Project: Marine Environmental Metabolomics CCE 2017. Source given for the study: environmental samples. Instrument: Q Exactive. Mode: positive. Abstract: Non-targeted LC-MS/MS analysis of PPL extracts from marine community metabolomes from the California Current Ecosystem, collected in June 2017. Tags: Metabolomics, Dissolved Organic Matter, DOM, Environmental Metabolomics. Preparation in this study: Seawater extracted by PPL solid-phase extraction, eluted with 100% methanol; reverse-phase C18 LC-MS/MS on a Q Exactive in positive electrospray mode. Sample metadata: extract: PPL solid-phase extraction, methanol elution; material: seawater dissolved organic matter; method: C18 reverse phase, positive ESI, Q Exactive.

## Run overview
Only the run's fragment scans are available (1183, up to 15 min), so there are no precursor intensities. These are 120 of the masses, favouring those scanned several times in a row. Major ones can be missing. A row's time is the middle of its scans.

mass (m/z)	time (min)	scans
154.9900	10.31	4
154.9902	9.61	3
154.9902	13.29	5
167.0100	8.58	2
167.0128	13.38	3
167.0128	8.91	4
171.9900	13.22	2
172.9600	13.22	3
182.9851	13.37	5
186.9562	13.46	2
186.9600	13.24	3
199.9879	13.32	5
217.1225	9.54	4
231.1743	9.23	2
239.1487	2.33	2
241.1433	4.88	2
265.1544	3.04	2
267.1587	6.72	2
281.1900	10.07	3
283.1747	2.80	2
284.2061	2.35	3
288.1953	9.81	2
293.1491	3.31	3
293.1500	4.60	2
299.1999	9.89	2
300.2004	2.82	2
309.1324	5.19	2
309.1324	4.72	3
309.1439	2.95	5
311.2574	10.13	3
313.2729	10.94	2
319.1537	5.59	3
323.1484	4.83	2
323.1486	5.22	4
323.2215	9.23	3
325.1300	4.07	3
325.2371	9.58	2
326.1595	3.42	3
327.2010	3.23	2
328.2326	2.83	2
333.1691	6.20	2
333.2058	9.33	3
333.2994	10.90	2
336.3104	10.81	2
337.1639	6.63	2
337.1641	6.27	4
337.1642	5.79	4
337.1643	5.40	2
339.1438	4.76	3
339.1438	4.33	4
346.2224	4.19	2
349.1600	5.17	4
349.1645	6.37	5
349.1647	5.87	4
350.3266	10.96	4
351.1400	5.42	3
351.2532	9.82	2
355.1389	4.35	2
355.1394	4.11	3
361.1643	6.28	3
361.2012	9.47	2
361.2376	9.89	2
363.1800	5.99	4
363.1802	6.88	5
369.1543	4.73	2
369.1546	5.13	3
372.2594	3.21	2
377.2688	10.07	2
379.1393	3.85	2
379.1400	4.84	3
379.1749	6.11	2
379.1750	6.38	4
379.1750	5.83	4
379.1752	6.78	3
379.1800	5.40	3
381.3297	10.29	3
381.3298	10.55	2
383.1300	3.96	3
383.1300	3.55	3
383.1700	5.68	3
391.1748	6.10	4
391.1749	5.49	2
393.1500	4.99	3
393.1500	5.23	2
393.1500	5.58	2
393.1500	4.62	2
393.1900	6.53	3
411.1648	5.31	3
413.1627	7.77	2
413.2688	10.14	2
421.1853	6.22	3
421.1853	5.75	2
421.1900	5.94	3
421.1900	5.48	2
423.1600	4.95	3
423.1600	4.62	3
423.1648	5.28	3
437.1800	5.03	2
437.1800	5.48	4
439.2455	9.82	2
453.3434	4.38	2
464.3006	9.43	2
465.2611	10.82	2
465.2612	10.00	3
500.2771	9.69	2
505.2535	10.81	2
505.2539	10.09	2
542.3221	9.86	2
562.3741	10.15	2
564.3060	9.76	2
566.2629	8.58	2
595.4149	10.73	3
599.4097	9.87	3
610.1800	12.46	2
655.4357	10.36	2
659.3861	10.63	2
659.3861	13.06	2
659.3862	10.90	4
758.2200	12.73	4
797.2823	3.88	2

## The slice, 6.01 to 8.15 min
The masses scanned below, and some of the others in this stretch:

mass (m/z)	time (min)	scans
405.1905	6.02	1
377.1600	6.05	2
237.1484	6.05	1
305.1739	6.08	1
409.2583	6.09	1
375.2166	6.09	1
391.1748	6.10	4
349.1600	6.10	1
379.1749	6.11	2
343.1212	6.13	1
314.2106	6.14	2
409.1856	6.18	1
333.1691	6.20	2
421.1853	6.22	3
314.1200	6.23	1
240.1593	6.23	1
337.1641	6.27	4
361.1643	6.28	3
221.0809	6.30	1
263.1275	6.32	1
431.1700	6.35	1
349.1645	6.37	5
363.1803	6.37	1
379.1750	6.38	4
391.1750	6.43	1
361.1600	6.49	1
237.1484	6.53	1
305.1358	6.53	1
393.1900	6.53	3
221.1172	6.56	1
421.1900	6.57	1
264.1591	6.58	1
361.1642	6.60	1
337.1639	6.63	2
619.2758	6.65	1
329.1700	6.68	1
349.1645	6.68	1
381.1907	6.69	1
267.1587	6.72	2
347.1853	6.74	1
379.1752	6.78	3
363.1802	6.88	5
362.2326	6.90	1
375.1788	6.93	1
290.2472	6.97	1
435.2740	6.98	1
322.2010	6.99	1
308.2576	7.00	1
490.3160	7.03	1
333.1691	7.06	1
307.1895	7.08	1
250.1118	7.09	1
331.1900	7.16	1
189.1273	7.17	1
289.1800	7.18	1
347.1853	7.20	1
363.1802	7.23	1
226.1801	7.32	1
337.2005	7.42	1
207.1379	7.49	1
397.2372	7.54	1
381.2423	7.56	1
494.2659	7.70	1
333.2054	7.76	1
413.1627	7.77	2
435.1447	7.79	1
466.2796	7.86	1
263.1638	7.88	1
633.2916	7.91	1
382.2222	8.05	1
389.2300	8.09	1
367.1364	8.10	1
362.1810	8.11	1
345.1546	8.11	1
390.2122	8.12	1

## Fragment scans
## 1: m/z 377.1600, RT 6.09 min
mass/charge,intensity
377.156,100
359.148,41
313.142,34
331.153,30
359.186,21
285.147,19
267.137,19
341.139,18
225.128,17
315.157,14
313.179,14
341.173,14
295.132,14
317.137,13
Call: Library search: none. No confident formula. Neutral losses: 2 H2O to 341.139.

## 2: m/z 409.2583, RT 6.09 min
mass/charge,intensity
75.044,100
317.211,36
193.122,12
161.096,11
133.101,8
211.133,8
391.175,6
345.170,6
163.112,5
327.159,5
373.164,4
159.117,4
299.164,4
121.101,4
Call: Ion formula probably C23H37O6+.
Fragment ions:
m/z 75.044 C3H7O2+
m/z 133.101 C10H13+
m/z 159.117 C12H15+
m/z 161.096 C11H13O+
m/z 163.112 C11H15O+
m/z 193.122 C12H17O2+
m/z 211.133 C12H19O3+
m/z 317.211 C20H29O3+

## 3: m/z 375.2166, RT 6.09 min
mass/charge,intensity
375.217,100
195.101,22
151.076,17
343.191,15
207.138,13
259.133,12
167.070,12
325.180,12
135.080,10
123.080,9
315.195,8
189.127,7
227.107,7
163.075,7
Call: Ion formula C22H31O5+; adduct and structure open.
Fragment ions:
m/z 123.080 C8H11O+
m/z 135.080 C9H11O+
m/z 151.076 C9H11O2+
m/z 163.075 C10H11O2+
m/z 167.070 C9H11O3+
m/z 189.127 C13H17O+
m/z 195.101 C11H15O3+
m/z 207.138 C13H19O2+
m/z 227.107 C15H15O2+
m/z 259.133 C16H19O3+
m/z 315.195 C20H27O3+
m/z 325.180 C21H25O3+
m/z 343.191 C21H27O4+
m/z 375.217 C22H31O5+ precursor

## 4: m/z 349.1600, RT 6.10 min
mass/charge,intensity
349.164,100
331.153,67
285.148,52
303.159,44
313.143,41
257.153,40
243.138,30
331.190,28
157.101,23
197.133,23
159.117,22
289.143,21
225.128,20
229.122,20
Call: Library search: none. No confident formula. Fragments with one fitting formula: 159.117 C12H15+.

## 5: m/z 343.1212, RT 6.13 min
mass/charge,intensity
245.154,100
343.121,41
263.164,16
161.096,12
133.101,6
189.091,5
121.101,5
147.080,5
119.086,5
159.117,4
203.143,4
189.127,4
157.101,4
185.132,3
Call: Ion C16H23O6S+, likely [M+H]+ of C16H22O6S; structure open.
Fragment ions:
m/z 119.086 C9H11+
m/z 121.101 C9H13+
m/z 133.101 C10H13+
m/z 147.080 C10H11O+
m/z 159.117 C12H15+
m/z 161.096 C11H13O+
m/z 189.091 C12H13O2+
m/z 189.127 C13H17O+
m/z 203.143 C14H19O+
m/z 245.154 C16H21O2+
m/z 263.164 C16H23O3+
m/z 343.121 C16H23O6S+ precursor

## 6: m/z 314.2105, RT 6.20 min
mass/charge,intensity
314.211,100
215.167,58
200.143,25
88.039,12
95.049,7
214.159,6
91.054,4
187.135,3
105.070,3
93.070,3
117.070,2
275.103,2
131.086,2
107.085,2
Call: Ion formula probably C20H28NO2+. This scan alone may not settle the call.
Fragment ions:
m/z 88.039 C3H6NO2+
m/z 91.054 C7H7+
m/z 93.070 C7H9+
m/z 95.049 C6H7O+
m/z 105.070 C8H9+
m/z 200.143 C14H18N+
m/z 214.159 C15H20N+
m/z 215.167 C15H21N+•
m/z 314.211 C20H28NO2+ precursor

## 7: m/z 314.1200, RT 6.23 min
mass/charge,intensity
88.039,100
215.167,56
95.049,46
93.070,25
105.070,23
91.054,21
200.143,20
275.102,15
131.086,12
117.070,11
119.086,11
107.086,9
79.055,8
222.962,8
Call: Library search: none. No confident formula. Fragments with one fitting formula: 131.086 C10H11+, 119.086 C9H11+, 117.070 C9H9+, 107.086 C8H11+, 105.070 C8H9+, 95.049 C6H7O+, 93.070 C7H9+, 91.054 C7H7+, 88.039 C3H6NO2+, 79.055 C6H7+.

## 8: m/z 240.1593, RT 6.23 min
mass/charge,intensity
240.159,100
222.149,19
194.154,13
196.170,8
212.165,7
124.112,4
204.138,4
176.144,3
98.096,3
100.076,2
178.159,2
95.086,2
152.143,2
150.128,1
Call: Ion formula C13H22NO3+; adduct and structure open.
Fragment ions:
m/z 95.086 C7H11+
m/z 98.096 C6H12N+
m/z 100.076 C5H10NO+
m/z 124.112 C8H14N+
m/z 150.128 C10H16N+
m/z 152.143 C10H18N+
m/z 176.144 C12H18N+
m/z 178.159 C12H20N+
m/z 194.154 C12H20NO+
m/z 196.170 C12H22NO+
m/z 204.138 C13H18NO+
m/z 212.165 C12H22NO2+
m/z 222.149 C13H20NO2+
m/z 240.159 C13H22NO3+ precursor

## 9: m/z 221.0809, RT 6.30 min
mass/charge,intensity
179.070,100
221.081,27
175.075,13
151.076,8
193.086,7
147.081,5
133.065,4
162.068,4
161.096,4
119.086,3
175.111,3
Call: Ion formula C12H13O4+; adduct and structure open.
Fragment ions:
m/z 147.081 C10H11O+
m/z 151.076 C9H11O2+
m/z 175.075 C11H11O2+
m/z 179.070 C10H11O3+
m/z 193.086 C11H13O3+
m/z 221.081 C12H13O4+ precursor

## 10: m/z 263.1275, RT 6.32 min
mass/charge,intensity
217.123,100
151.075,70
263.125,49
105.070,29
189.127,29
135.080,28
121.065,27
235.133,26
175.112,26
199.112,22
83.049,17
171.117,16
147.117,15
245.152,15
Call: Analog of Terrecyclic Acid (C=C1C(=O)CC2C3CCC(C(=O)O)C12CC3(C)C); mass difference +13.9793, +O -H2. 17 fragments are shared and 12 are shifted. That gives C15H18O4 ([M+H]+). The formula is firmer than the structure.
Fragment ions:
m/z 105.070 C8H9+
m/z 121.065 C8H9O+
m/z 135.080 C9H11O+
m/z 147.117 C11H15+
m/z 151.075 C9H11O2+
m/z 171.117 C13H15+
m/z 175.112 C12H15O+
m/z 189.127 C13H17O+
m/z 199.112 C14H15O+
m/z 217.123 C14H17O2+
m/z 235.133 C14H19O3+
m/z 263.125 C15H19O4+ precursor

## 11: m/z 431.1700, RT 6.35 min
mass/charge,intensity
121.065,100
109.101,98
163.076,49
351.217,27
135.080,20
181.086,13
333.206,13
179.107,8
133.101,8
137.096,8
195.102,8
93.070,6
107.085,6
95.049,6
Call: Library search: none. Ranked ion formulas (unconfirmed): C23H27O8+, score 0.84. If C23H27O8+: fragment formulas: 195.102 C11H15O3+, 181.086 C10H13O3+, 179.107 C11H15O2+, 163.076 C10H11O2+, 137.096 C9H13O+, 135.080 C9H11O+, 133.101 C10H13+, 121.065 C8H9O+, 109.101 C8H13+, 107.085 C8H11+, 95.049 C6H7O+, 93.070 C7H9+.

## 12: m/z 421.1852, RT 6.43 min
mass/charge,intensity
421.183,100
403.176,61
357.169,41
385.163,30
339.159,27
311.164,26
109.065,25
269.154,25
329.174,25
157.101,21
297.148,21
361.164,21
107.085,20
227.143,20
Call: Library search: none. No confident formula. Neutral losses: H2O to 403.176, C2H4O2 to 361.164, CH2O2 + H2O to 357.169. Fragments with one fitting formula: 109.065 C7H9O+, 107.085 C8H11+.

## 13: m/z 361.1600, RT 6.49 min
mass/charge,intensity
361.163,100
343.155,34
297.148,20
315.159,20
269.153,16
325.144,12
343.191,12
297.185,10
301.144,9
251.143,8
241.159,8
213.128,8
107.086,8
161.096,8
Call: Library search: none. No confident formula. Fragments with one fitting formula: 107.086 C8H11+.

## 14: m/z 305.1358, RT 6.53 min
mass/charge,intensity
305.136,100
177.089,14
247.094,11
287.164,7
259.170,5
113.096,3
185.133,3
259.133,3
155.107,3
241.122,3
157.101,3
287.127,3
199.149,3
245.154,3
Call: Ion C15H22NaO5+, likely [M+Na]+ of C15H22O5; structure open.
Fragment ions:
m/z 113.096 C7H13O+
m/z 155.107 C9H15O2+
m/z 177.089 C9H14NaO2+
m/z 185.133 C14H17+
m/z 247.094 C12H16NaO4+
m/z 305.136 C15H22NaO5+ precursor

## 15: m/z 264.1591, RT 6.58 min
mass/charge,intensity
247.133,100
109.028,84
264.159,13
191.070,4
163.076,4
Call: Ion formula C15H22NO3+; adduct and structure open.
Fragment ions:
m/z 109.028 C6H5O2+
m/z 191.070 C11H11O3+
m/z 247.133 C15H19O3+
m/z 264.159 C15H22NO3+ precursor

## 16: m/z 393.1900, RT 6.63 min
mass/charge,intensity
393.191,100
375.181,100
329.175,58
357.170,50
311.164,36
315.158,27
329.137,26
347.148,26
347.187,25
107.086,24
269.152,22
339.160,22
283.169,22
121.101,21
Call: Ion C21H29O7+, likely [M+H]+ of C21H28O7; structure open.
Fragment ions:
m/z 107.086 C8H11+
m/z 121.101 C9H13+
m/z 283.169 C19H23O2+
m/z 311.164 C20H23O3+
m/z 315.158 C19H23O4+
m/z 329.137 C19H21O5+
m/z 329.175 C20H25O4+
m/z 339.160 C21H23O4+
m/z 347.148 C19H23O6+
m/z 357.170 C21H25O5+
m/z 375.181 C21H27O6+
m/z 393.191 C21H29O7+ precursor

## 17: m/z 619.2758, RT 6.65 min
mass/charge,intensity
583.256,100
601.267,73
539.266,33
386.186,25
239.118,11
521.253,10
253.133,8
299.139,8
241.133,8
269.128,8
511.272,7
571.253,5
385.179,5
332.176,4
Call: Ion C33H39N4O8+, likely [M+H]+ of C33H38N4O8; structure open. Class: Tetrapyrroles and derivatives.
Fragment ions:
m/z 239.118 C15H15N2O+
m/z 241.133 C15H17N2O+
m/z 253.133 C16H17N2O+
m/z 269.128 C16H17N2O2+
m/z 299.139 C17H19N2O3+
m/z 332.176 C21H22N3O+
m/z 386.186 C24H24N3O2+
m/z 511.272 C31H35N4O3+
m/z 539.266 C32H35N4O4+
m/z 583.256 C33H35N4O6+
m/z 601.267 C33H37N4O7+

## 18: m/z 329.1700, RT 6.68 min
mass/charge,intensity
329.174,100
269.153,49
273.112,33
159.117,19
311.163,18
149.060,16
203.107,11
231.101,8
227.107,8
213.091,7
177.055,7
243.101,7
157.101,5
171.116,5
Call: Probably not a sample metabolite as such: calcium adduct ion, CaC15H31NO2S+.

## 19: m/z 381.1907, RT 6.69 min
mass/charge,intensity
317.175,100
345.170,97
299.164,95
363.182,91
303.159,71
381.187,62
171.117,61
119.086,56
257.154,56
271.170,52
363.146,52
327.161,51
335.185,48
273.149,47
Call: Ion C20H29O7+, likely [M+H]+ of C20H28O7; structure open.
Fragment ions:
m/z 119.086 C9H11+
m/z 171.117 C13H15+
m/z 257.154 C17H21O2+
m/z 271.170 C18H23O2+
m/z 273.149 C17H21O3+
m/z 299.164 C19H23O3+
m/z 303.159 C18H23O4+
m/z 317.175 C19H25O4+
m/z 335.185 C19H27O5+
m/z 345.170 C20H25O5+
m/z 381.187 C20H29O7+ precursor

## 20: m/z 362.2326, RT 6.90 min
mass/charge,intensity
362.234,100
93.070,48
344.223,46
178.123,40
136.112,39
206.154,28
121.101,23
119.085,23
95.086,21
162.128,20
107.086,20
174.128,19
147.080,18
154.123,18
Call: Ion C21H32NO4+, likely [M+H]+ of C21H31NO4; structure open.
Fragment ions:
m/z 93.070 C7H9+
m/z 95.086 C7H11+
m/z 107.086 C8H11+
m/z 119.085 C9H11+
m/z 121.101 C9H13+
m/z 136.112 C9H14N+
m/z 147.080 C10H11O+
m/z 154.123 C9H16NO+
m/z 162.128 C11H16N+
m/z 174.128 C12H16N+
m/z 178.123 C11H16NO+
m/z 206.154 C13H20NO+
m/z 344.223 C21H30NO3+
m/z 362.234 C21H32NO4+ precursor

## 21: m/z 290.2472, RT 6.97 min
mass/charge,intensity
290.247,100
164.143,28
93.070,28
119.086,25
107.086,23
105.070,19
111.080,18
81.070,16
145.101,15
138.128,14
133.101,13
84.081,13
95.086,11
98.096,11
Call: Ion formula C19H32NO+; adduct and structure open.
Fragment ions:
m/z 81.070 C6H9+
m/z 84.081 C5H10N+
m/z 93.070 C7H9+
m/z 95.086 C7H11+
m/z 98.096 C6H12N+
m/z 105.070 C8H9+
m/z 107.086 C8H11+
m/z 111.080 C7H11O+
m/z 119.086 C9H11+
m/z 133.101 C10H13+
m/z 138.128 C9H16N+
m/z 164.143 C11H18N+
m/z 290.247 C19H32NO+ precursor

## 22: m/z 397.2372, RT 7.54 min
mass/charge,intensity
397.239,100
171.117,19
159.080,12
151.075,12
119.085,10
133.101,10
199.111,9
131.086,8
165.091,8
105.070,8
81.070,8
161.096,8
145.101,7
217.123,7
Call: Ion C25H33O4+, likely [M+H]+ of C25H32O4; structure open. Class: Prenol lipids.
Fragment ions:
m/z 81.070 C6H9+
m/z 105.070 C8H9+
m/z 119.085 C9H11+
m/z 131.086 C10H11+
m/z 133.101 C10H13+
m/z 151.075 C9H11O2+
m/z 159.080 C11H11O+
m/z 161.096 C11H13O+
m/z 165.091 C10H13O2+
m/z 171.117 C13H15+
m/z 199.111 C14H15O+
m/z 217.123 C14H17O2+
m/z 397.239 C25H33O4+ precursor

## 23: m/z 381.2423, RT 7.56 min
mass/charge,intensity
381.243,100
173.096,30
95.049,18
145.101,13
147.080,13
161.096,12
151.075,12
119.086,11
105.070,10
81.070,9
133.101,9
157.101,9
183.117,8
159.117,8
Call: Ion formula C25H33O3+; adduct and structure open.
Fragment ions:
m/z 81.070 C6H9+
m/z 95.049 C6H7O+
m/z 105.070 C8H9+
m/z 119.086 C9H11+
m/z 133.101 C10H13+
m/z 147.080 C10H11O+
m/z 151.075 C9H11O2+
m/z 159.117 C12H15+
m/z 161.096 C11H13O+
m/z 173.096 C12H13O+
m/z 183.117 C14H15+
m/z 381.243 C25H33O3+ precursor

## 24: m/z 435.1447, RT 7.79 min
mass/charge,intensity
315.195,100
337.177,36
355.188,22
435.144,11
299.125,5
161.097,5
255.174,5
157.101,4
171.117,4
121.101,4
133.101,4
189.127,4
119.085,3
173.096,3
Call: Ion C20H28NaO7S+, likely [M+Na]+ of C20H28O7S; structure open.

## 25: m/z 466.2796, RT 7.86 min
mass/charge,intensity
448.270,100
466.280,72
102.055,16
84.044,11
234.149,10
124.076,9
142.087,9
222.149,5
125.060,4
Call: Ion formula C25H40NO7+; adduct and structure open.
Fragment ions:
m/z 84.044 C4H6NO+
m/z 102.055 C4H8NO2+
m/z 124.076 C7H10NO+
m/z 142.087 C7H12NO2+
m/z 222.149 C13H20NO2+
m/z 234.149 C14H20NO2+
m/z 448.270 C25H38NO6+
m/z 466.280 C25H40NO7+ precursor

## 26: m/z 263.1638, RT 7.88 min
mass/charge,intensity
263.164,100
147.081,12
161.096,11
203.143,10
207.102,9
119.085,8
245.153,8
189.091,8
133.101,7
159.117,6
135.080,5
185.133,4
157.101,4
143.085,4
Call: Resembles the [M+H-H2O]+ spectrum of artemisinin (CC1CCC2C(C)C(=O)OC3OC4(C)CCC1C32OO4, m/z 265.1434); the precursor differs by +CH2 -O. (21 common, 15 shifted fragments) Ion formula C16H23O3+. The formula is firmer than the structure.
Fragment ions:
m/z 119.085 C9H11+
m/z 133.101 C10H13+
m/z 135.080 C9H11O+
m/z 143.085 C11H11+
m/z 147.081 C10H11O+
m/z 159.117 C12H15+
m/z 161.096 C11H13O+
m/z 185.133 C14H17+
m/z 189.091 C12H13O2+
m/z 203.143 C14H19O+
m/z 207.102 C12H15O3+
m/z 245.153 C16H21O2+
m/z 263.164 C16H23O3+ precursor

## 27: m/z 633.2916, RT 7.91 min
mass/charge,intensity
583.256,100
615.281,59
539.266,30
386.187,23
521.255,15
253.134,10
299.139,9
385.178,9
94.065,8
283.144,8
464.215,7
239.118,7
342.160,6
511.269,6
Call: Ion C34H41N4O8+, likely [M+H]+ of C34H40N4O8; structure open.
Fragment ions:
m/z 94.065 C6H8N+
m/z 239.118 C15H15N2O+
m/z 253.134 C16H17N2O+
m/z 283.144 C17H19N2O2+
m/z 299.139 C17H19N2O3+
m/z 342.160 C22H20N3O+
m/z 386.187 C24H24N3O2+
m/z 511.269 C30H39O7+
m/z 583.256 C33H35N4O6+
m/z 615.281 C34H39N4O7+

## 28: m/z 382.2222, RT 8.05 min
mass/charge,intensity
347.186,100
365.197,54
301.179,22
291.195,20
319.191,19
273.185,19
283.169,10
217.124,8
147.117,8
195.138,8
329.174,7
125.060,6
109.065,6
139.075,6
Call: Ion C20H32NO6+, likely [M+NH4]+ of C20H28O6; structure open.
Fragment ions:
m/z 109.065 C7H9O+
m/z 125.060 C7H9O2+
m/z 139.075 C8H11O2+
m/z 147.117 C11H15+
m/z 195.138 C12H19O2+
m/z 273.185 C18H25O2+
m/z 283.169 C19H23O2+
m/z 291.195 C18H27O3+
m/z 319.191 C19H27O4+
m/z 329.174 C20H25O4+
m/z 347.186 C20H27O5+
m/z 365.197 C20H29O6+

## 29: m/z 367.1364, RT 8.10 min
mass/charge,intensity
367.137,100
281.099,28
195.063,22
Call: Ion formula C16H24NaO8+; adduct and structure open.
Fragment ions:
m/z 195.063 C8H12NaO4+
m/z 281.099 C12H18NaO6+
m/z 367.137 C16H24NaO8+ precursor

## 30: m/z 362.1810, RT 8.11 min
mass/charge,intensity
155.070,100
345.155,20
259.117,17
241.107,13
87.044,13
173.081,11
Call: [M+NH4]+ of C16H24O8; best candidate, uncertain: CC1CC(=O)OC(C)CC(=O)OC(C)CC(=O)OC(C)CC(=O)O1.
Structure candidates for C16H24O8 [M+NH4]+, most likely first:
CC1CC(=O)OC(C)CC(=O)OC(C)CC(=O)OC(C)CC(=O)O1 60%
none of these 40%
Fragment ions:
m/z 87.044 C4H7O2+
m/z 155.070 C8H11O3+
m/z 173.081 C8H13O4+
m/z 241.107 C12H17O5+
m/z 259.117 C12H19O6+
m/z 345.155 C16H25O8+

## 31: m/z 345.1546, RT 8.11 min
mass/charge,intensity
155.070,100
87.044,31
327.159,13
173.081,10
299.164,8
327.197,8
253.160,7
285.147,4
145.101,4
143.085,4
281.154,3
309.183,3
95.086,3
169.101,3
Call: Elutes with scan 30, and together they fit one molecule, C16H24O8, as [M+NH4]+ there and [M+H]+ here. So this ion is probably C16H25O8+.
Fragment ions:
m/z 87.044 C4H7O2+
m/z 155.070 C8H11O3+
m/z 173.081 C8H13O4+

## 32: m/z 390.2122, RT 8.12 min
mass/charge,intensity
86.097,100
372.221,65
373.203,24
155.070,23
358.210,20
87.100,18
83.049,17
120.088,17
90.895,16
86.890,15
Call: Ion formula probably C18H32NO8+.

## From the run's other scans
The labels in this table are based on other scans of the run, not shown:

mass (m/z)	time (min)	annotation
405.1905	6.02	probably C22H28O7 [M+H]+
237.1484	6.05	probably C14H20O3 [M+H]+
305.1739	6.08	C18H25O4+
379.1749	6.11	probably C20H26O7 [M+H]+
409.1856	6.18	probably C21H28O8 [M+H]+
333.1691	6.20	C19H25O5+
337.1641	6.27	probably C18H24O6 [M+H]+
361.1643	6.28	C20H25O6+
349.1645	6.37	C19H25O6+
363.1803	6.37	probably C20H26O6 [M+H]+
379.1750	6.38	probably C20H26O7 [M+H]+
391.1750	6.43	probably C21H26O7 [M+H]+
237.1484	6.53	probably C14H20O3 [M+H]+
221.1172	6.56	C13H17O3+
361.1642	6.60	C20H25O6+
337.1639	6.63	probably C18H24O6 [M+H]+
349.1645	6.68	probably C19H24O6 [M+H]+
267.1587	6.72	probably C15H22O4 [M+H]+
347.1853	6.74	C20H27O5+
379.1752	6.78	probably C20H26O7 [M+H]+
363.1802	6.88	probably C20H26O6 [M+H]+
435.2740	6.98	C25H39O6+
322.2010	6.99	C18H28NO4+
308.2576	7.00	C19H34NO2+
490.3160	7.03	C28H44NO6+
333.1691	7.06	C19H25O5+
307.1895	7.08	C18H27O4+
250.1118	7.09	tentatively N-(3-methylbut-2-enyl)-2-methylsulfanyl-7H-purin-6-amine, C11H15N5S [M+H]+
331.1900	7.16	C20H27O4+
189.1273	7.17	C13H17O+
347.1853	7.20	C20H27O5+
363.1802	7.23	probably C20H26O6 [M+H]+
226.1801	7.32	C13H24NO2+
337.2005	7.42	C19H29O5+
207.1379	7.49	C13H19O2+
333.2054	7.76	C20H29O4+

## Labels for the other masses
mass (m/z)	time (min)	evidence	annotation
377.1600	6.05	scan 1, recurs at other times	no label (perhaps background, or a peak's tail)
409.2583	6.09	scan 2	tentatively C23H37O6+
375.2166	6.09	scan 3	C22H31O5+
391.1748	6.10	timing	probably [M+H-H2O]+ of the molecule that gives 409.1856 (C21H28O8)
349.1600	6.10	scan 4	no label
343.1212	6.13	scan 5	probably C16H22O6S [M+H]+
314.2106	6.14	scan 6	tentatively C20H28NO2+
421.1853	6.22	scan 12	no label
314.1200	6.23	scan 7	no label
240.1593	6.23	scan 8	C13H22NO3+
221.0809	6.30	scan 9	C12H13O4+
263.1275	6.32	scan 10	probably C15H18O4 [M+H]+
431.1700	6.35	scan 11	no label
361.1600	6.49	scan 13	no label
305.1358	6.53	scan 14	probably C15H22O5 [M+Na]+
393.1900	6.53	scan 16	probably C21H28O7 [M+H]+
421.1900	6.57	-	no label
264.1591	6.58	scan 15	C15H22NO3+
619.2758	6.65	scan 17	probably C33H38N4O8 [M+H]+
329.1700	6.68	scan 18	probably a calcium adduct ion
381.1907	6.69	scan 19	probably C20H28O7 [M+H]+
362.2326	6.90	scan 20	probably C21H31NO4 [M+H]+
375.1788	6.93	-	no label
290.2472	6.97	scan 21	C19H32NO+
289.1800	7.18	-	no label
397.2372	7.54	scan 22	probably C25H32O4 [M+H]+
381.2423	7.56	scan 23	C25H33O3+
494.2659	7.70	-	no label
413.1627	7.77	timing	probably [M+H]+ of the molecule that gives 435.1447 (C20H28O7S)
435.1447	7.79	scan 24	probably C20H28O7S [M+Na]+
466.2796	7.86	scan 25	C25H40NO7+
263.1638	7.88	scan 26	C16H23O3+
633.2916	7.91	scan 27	probably C34H40N4O8 [M+H]+
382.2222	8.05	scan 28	probably C20H28O6 [M+NH4]+
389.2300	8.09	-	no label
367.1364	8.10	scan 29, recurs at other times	C16H24NaO8+ (perhaps background, or a peak's tail)
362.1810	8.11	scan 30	tentatively CC1CC(=O)OC(C)CC(=O)OC(C)CC(=O)OC(C)CC(=O)O1, C16H24O8 [M+NH4]+
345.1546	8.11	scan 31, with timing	probably [M+H]+ of the molecule that gives 362.1810 (tentatively CC1CC(=O)OC(C)CC(=O)OC(C)CC(=O)OC(C)CC(=O)O1)
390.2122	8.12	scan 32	tentatively C18H32NO8+

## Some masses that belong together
- At 6.18 min, 2 masses probably come from one molecule, C21H28O8: 409.1856 [M+H]+ and 391.1748 [M+H-H2O]+.
- At 7.79 min, 2 masses probably come from one molecule, C20H28O7S: 435.1447 [M+Na]+ and 413.1627 [M+H]+.
- At 8.11 min, 2 masses probably come from one molecule, tentatively CC1CC(=O)OC(C)CC(=O)OC(C)CC(=O)OC(C)CC(=O)O1 (C16H24O8): 362.1810 [M+NH4]+ and 345.1546 [M+H]+.